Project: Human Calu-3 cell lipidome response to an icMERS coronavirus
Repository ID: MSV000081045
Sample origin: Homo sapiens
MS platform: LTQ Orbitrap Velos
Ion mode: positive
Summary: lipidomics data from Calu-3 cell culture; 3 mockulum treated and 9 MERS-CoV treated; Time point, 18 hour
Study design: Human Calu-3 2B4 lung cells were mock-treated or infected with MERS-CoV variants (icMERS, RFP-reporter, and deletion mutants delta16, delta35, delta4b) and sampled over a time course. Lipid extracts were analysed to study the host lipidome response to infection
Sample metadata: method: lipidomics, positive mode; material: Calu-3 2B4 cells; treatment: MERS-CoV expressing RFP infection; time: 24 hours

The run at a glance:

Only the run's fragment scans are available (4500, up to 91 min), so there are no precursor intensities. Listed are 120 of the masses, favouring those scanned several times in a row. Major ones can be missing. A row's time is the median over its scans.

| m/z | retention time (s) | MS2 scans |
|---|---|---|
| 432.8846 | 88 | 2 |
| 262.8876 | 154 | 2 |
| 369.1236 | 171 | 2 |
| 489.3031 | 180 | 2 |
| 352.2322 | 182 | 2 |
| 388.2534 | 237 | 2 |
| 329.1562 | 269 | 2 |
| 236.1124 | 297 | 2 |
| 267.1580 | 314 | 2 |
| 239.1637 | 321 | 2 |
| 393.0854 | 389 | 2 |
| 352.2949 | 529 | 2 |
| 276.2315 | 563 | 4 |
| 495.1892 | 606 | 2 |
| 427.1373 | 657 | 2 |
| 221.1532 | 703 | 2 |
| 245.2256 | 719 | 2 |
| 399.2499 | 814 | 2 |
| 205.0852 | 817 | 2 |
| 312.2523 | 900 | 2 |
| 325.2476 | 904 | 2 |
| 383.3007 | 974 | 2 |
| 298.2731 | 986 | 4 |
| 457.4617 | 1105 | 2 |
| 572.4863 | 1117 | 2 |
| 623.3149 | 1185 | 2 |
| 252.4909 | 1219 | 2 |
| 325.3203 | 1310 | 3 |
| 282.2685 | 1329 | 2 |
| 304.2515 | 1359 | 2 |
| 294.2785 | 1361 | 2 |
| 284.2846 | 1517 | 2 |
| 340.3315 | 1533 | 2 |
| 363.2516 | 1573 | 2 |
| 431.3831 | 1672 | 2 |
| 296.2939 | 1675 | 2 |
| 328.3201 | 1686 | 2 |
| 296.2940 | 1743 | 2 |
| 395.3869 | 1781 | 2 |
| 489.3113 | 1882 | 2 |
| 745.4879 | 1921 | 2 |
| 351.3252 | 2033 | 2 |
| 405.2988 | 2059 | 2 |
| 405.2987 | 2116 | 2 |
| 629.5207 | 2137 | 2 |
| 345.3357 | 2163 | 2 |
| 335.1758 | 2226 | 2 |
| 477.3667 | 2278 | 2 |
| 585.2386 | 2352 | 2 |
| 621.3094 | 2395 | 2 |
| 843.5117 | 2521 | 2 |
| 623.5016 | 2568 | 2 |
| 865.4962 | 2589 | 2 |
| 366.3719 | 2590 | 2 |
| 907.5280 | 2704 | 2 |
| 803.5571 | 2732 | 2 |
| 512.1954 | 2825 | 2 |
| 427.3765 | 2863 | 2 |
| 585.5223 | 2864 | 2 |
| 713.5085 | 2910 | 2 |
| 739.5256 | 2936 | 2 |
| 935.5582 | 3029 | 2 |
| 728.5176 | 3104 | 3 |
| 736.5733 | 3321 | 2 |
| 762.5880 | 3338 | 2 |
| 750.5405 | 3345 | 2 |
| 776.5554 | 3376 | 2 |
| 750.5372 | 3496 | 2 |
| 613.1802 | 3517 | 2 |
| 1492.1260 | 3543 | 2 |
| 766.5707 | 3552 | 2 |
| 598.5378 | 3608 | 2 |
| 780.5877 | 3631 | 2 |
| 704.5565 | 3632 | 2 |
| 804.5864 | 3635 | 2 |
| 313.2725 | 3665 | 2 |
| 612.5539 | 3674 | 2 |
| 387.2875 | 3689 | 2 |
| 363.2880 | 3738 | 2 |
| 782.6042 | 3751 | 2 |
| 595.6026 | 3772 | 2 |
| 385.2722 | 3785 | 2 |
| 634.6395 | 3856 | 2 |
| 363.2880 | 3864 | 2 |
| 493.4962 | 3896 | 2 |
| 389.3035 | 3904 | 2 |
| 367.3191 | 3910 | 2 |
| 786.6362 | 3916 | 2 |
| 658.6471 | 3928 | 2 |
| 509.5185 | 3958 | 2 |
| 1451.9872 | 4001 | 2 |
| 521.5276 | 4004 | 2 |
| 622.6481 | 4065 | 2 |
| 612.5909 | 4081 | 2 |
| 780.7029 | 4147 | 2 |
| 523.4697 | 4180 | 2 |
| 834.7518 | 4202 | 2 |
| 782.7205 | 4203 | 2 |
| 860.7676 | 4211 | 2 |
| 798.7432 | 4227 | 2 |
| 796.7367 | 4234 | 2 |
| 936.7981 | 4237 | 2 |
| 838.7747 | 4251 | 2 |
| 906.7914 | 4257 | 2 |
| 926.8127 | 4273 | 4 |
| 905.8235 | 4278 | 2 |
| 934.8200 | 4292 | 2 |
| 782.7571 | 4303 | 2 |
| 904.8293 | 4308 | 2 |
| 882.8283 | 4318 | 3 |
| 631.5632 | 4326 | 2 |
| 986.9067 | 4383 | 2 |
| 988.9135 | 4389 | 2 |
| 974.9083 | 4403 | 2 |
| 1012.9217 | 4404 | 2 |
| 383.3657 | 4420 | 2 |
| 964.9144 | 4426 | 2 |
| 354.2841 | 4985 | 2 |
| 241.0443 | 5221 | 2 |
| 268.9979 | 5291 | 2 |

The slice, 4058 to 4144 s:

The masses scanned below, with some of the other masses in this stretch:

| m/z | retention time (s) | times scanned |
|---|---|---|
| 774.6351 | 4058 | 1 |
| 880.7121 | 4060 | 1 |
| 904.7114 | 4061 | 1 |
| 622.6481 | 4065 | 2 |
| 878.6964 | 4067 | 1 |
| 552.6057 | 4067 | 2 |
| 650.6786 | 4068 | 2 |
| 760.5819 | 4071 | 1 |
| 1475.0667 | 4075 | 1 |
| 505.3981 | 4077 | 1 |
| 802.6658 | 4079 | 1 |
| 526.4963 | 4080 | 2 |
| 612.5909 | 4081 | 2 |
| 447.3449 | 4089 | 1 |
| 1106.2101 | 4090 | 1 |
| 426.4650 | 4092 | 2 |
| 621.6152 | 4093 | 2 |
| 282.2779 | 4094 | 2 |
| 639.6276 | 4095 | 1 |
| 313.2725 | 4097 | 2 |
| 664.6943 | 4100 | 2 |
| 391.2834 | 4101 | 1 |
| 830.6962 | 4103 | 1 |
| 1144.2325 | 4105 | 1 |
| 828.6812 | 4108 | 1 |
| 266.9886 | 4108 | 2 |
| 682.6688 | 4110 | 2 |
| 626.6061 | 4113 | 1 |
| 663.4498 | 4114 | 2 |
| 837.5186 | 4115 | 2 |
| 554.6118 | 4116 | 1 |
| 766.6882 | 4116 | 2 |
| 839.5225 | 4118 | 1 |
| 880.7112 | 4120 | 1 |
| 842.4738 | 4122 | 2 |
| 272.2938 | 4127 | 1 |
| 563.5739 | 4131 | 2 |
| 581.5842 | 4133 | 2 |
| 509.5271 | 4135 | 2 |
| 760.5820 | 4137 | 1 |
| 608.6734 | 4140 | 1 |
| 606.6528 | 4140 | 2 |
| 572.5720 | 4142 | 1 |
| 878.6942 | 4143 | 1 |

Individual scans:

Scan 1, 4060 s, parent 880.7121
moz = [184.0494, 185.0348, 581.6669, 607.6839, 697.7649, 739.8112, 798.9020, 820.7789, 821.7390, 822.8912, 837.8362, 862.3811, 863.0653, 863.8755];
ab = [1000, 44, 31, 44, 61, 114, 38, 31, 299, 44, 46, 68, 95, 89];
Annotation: Tentatively the lipid PC 44:2 (C52H100NO8P, [M+H-H2O]+). Confidence 0.56.

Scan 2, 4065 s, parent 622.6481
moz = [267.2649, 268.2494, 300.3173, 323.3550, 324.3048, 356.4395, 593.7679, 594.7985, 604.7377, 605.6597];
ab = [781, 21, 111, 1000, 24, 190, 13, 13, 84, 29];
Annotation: Best ion formula, uncertain: C41H84NO2+.

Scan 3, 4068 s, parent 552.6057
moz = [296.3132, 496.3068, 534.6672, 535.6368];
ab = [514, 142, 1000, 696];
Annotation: Best ion formula, uncertain: C37H78NO+.

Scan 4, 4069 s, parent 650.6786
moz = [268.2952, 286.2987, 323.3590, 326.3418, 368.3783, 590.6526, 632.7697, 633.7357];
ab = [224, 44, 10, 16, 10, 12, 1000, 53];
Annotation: The ion is C43H88NO2+. This scan alone may not settle the call. Much of the strong signal is not assigned to this ion.

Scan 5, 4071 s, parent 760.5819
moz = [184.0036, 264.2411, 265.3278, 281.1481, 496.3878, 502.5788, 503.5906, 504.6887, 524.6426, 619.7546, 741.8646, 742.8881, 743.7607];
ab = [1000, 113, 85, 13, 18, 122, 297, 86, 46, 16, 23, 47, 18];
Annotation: The ion is C42H83NO8P+. This scan alone may not settle the call.

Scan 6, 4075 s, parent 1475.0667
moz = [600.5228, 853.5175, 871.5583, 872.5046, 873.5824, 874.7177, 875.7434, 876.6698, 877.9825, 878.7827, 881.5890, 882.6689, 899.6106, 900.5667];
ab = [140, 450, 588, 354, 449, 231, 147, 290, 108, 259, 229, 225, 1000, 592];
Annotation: Best ion formula, uncertain: C81H154NO17P2+. This scan alone may not settle the call. Much of the strong signal is not assigned to this ion.

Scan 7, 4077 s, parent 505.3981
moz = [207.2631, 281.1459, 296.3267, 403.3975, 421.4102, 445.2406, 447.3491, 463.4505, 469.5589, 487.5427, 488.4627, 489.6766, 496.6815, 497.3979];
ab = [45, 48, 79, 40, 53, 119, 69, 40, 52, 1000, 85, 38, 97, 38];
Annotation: Best ion formula, uncertain: C30H53N2O4+. This scan alone may not settle the call.

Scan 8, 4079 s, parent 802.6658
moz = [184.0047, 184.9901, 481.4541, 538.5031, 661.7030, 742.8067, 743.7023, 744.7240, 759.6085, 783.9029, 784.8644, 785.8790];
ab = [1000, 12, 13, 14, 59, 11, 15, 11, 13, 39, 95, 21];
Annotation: Best ion formula, uncertain: C46H93NO7P+. This scan alone may not settle the call.

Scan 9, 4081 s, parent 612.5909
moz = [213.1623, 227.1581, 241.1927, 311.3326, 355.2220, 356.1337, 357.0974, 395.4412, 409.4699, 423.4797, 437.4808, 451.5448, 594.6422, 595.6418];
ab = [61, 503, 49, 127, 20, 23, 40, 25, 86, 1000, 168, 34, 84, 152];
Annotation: Best ion formula, uncertain: C38H78NO4+. Confidence 0.76.

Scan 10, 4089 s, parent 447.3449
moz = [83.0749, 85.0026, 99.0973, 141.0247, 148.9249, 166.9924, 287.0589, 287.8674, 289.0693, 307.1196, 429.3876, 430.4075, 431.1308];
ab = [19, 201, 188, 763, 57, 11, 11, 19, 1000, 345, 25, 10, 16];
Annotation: Best ion formula, uncertain: C28H47O4+. This scan alone may not settle the call. Much of the strong signal is not assigned to this ion.

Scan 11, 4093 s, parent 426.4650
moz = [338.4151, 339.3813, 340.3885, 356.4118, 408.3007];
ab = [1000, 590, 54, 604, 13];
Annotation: The ion is C28H60NO+. This scan alone may not settle the call. Much of the strong signal is not assigned to this ion.

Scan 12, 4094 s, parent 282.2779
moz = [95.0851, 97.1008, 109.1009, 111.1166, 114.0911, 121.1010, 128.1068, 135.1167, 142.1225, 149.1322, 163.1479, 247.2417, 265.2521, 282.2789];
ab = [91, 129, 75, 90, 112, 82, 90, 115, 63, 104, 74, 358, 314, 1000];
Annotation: Tentatively the lipid FA 18:1 amide (C18H35NO, [M+H]+). Confidence 0.61.

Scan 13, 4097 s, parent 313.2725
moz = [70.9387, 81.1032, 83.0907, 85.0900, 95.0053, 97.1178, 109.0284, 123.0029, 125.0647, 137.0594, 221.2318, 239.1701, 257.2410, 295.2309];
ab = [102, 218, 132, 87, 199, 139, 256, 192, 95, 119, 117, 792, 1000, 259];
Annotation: Best ion formula, uncertain: C19H37O3+.

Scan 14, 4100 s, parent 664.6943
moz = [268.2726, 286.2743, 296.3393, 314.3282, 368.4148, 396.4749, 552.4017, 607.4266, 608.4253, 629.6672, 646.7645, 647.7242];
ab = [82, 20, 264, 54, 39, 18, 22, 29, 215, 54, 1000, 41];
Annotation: Best ion formula, uncertain: C44H90NO2+. Much of the strong signal is not assigned to this ion.

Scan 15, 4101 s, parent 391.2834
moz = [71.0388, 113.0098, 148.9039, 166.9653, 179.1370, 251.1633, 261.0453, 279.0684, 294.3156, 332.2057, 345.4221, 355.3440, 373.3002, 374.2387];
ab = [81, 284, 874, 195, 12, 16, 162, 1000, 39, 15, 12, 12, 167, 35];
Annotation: Best ion formula, uncertain: C24H39O4+. This scan alone may not settle the call. Much of the strong signal is not assigned to this ion.

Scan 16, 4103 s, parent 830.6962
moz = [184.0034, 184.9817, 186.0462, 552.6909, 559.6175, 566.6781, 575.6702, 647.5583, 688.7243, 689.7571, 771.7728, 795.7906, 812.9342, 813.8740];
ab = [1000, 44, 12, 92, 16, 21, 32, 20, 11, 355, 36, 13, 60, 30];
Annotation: Best ion formula, uncertain: C48H97NO7P+. This scan alone may not settle the call.

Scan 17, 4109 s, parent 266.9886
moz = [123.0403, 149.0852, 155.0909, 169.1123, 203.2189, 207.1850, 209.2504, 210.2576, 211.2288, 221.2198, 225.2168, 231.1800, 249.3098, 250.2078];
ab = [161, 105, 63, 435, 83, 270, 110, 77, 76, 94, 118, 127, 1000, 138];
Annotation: Likely inorganic or metal-containing ion. This scan alone may not settle the call. Confidence 0.78.

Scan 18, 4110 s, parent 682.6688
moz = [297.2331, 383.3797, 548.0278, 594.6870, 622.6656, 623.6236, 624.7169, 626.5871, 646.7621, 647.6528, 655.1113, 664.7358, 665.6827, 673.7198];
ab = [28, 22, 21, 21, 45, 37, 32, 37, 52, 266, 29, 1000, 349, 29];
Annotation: Best ion formula, uncertain: C43H88NO4+.

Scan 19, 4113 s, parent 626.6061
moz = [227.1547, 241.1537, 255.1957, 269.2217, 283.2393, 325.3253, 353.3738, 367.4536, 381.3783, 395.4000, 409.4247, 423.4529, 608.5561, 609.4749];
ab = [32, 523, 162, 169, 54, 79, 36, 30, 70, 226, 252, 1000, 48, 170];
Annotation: Best ion formula, uncertain: C39H80NO4+.

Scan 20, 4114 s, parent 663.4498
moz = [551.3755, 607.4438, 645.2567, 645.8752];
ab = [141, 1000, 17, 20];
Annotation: The ion is C42H64O4P+. This scan alone may not settle the call. Much of the strong signal is not assigned to this ion.

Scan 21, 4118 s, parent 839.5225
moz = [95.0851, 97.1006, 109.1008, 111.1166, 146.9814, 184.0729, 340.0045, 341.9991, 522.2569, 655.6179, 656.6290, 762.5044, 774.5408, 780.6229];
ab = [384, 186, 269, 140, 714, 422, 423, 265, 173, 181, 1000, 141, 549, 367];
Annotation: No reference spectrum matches. Formula: undetermined. Small ions: 111.1166 C8H15+, 109.1008 C8H13+, 97.1006 C7H13+, 95.0851 C7H11+.

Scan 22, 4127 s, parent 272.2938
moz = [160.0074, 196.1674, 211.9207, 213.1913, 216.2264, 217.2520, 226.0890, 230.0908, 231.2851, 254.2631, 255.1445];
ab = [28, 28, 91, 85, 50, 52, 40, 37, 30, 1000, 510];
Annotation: Best ion formula, uncertain: C17H38NO+. This scan alone may not settle the call.

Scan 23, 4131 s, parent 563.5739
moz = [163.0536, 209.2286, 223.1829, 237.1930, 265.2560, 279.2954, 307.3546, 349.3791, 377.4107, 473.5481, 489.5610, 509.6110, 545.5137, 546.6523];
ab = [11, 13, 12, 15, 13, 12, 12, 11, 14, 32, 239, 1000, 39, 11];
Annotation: Likely inorganic or metal-containing ion. This scan alone may not settle the call. Confidence 0.78.

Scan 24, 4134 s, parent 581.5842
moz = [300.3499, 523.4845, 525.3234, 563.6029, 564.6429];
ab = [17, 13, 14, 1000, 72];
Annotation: Likely inorganic or metal-containing ion. Confidence 0.65.

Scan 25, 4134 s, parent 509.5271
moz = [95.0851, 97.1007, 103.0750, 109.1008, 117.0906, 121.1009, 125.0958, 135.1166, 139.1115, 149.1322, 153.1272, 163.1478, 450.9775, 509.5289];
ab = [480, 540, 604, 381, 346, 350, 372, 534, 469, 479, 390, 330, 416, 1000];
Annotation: Tentatively Methyl Tritriacontanoate, CCCCCCCCCCCCCCCCCCCCCCCCCCCCCCCCC(=O)OC or a related isomer (C34H68O2, [M+H]+). Confidence 0.51.
Possible structures for C34H68O2 [M+H]+ (probability): Methyl Tritriacontanoate, CCCCCCCCCCCCCCCCCCCCCCCCCCCCCCCCC(=O)OC (0.14) | decyl tetracosanoate, CCCCCCCCCCCCCCCCCCCCCCCC(=O)OCCCCCCCCCC (0.08) | octyl hexacosanoate, CCCCCCCCCCCCCCCCCCCCCCCCCC(=O)OCCCCCCCC (0.06) | something else (0.72)

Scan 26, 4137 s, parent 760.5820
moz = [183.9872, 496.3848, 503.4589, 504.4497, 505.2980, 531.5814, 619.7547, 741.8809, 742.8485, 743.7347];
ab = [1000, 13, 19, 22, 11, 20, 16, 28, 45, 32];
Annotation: The ion is C42H83NO8P+.

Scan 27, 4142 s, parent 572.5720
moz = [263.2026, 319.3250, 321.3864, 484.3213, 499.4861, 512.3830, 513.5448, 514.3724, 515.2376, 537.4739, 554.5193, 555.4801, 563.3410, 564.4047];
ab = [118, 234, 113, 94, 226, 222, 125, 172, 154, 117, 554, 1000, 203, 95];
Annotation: Best ion formula, uncertain: C37H75NNaO+. This ion alone may not settle the call.

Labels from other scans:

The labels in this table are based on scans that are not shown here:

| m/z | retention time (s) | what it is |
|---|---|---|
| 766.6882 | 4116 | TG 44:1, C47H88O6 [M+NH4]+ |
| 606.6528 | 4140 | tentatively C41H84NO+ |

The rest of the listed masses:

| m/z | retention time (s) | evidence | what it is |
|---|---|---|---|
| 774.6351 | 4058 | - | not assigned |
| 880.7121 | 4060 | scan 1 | tentatively PC 44:2, C52H100NO8P [M+H-H2O]+ |
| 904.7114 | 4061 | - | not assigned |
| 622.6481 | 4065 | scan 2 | tentatively C41H84NO2+ |
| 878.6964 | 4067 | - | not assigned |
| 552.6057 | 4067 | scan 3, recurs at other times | tentatively C37H78NO+ (perhaps background, or a peak's tail) |
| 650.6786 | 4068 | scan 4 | probably C43H88NO2+ (the spectrum may be mixed) |
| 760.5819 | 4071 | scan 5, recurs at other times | probably C42H83NO8P+ (perhaps background, or a peak's tail) |
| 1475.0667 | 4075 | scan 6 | tentatively C81H154NO17P2+ (the spectrum may be mixed) |
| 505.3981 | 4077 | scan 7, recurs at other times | tentatively C30H53N2O4+ (perhaps background, or a peak's tail) |
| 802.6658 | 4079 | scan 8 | tentatively C46H93NO7P+ |
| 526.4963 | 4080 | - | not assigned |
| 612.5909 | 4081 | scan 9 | tentatively C38H78NO4+ |
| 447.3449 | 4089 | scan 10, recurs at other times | tentatively C28H47O4+ (the spectrum may be mixed) (perhaps background, or a peak's tail) |
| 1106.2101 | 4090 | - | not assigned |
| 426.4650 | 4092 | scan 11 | probably C28H60NO+ (the spectrum may be mixed) |
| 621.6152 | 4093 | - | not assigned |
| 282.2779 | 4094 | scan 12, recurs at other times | tentatively FA 18:1 amide, C18H35NO [M+H]+, usually a lab contaminant (perhaps background, or a peak's tail) |
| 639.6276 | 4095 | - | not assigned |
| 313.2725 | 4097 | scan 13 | tentatively C19H37O3+ |
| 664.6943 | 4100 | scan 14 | tentatively C44H90NO2+ (the spectrum may be mixed) |
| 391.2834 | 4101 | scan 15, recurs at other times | tentatively C24H39O4+ (the spectrum may be mixed) (perhaps background, or a peak's tail) |
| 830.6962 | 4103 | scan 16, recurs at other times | tentatively C48H97NO7P+ (perhaps background, or a peak's tail) |
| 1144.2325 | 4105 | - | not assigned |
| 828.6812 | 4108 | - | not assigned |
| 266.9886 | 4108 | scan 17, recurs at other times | probably an inorganic or metal-containing ion (perhaps background, or a peak's tail) |
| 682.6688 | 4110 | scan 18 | tentatively C43H88NO4+ |
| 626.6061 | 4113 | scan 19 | tentatively C39H80NO4+ |
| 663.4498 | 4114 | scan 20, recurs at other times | probably C42H64O4P+ (the spectrum may be mixed) (perhaps background, or a peak's tail) |
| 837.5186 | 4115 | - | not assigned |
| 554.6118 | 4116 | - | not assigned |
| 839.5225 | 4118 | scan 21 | not assigned |
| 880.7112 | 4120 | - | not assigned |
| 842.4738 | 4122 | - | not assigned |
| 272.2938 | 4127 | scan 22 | tentatively C17H38NO+ |
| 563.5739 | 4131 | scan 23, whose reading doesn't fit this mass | not assigned |
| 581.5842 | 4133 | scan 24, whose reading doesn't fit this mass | not assigned |
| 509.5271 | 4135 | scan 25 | tentatively Methyl Tritriacontanoate or an isomer, C34H68O2 [M+H]+ |
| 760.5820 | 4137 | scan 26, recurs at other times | probably C42H83NO8P+ (perhaps background, or a peak's tail) |
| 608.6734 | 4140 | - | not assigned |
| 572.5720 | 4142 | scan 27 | tentatively C37H75NNaO+ |
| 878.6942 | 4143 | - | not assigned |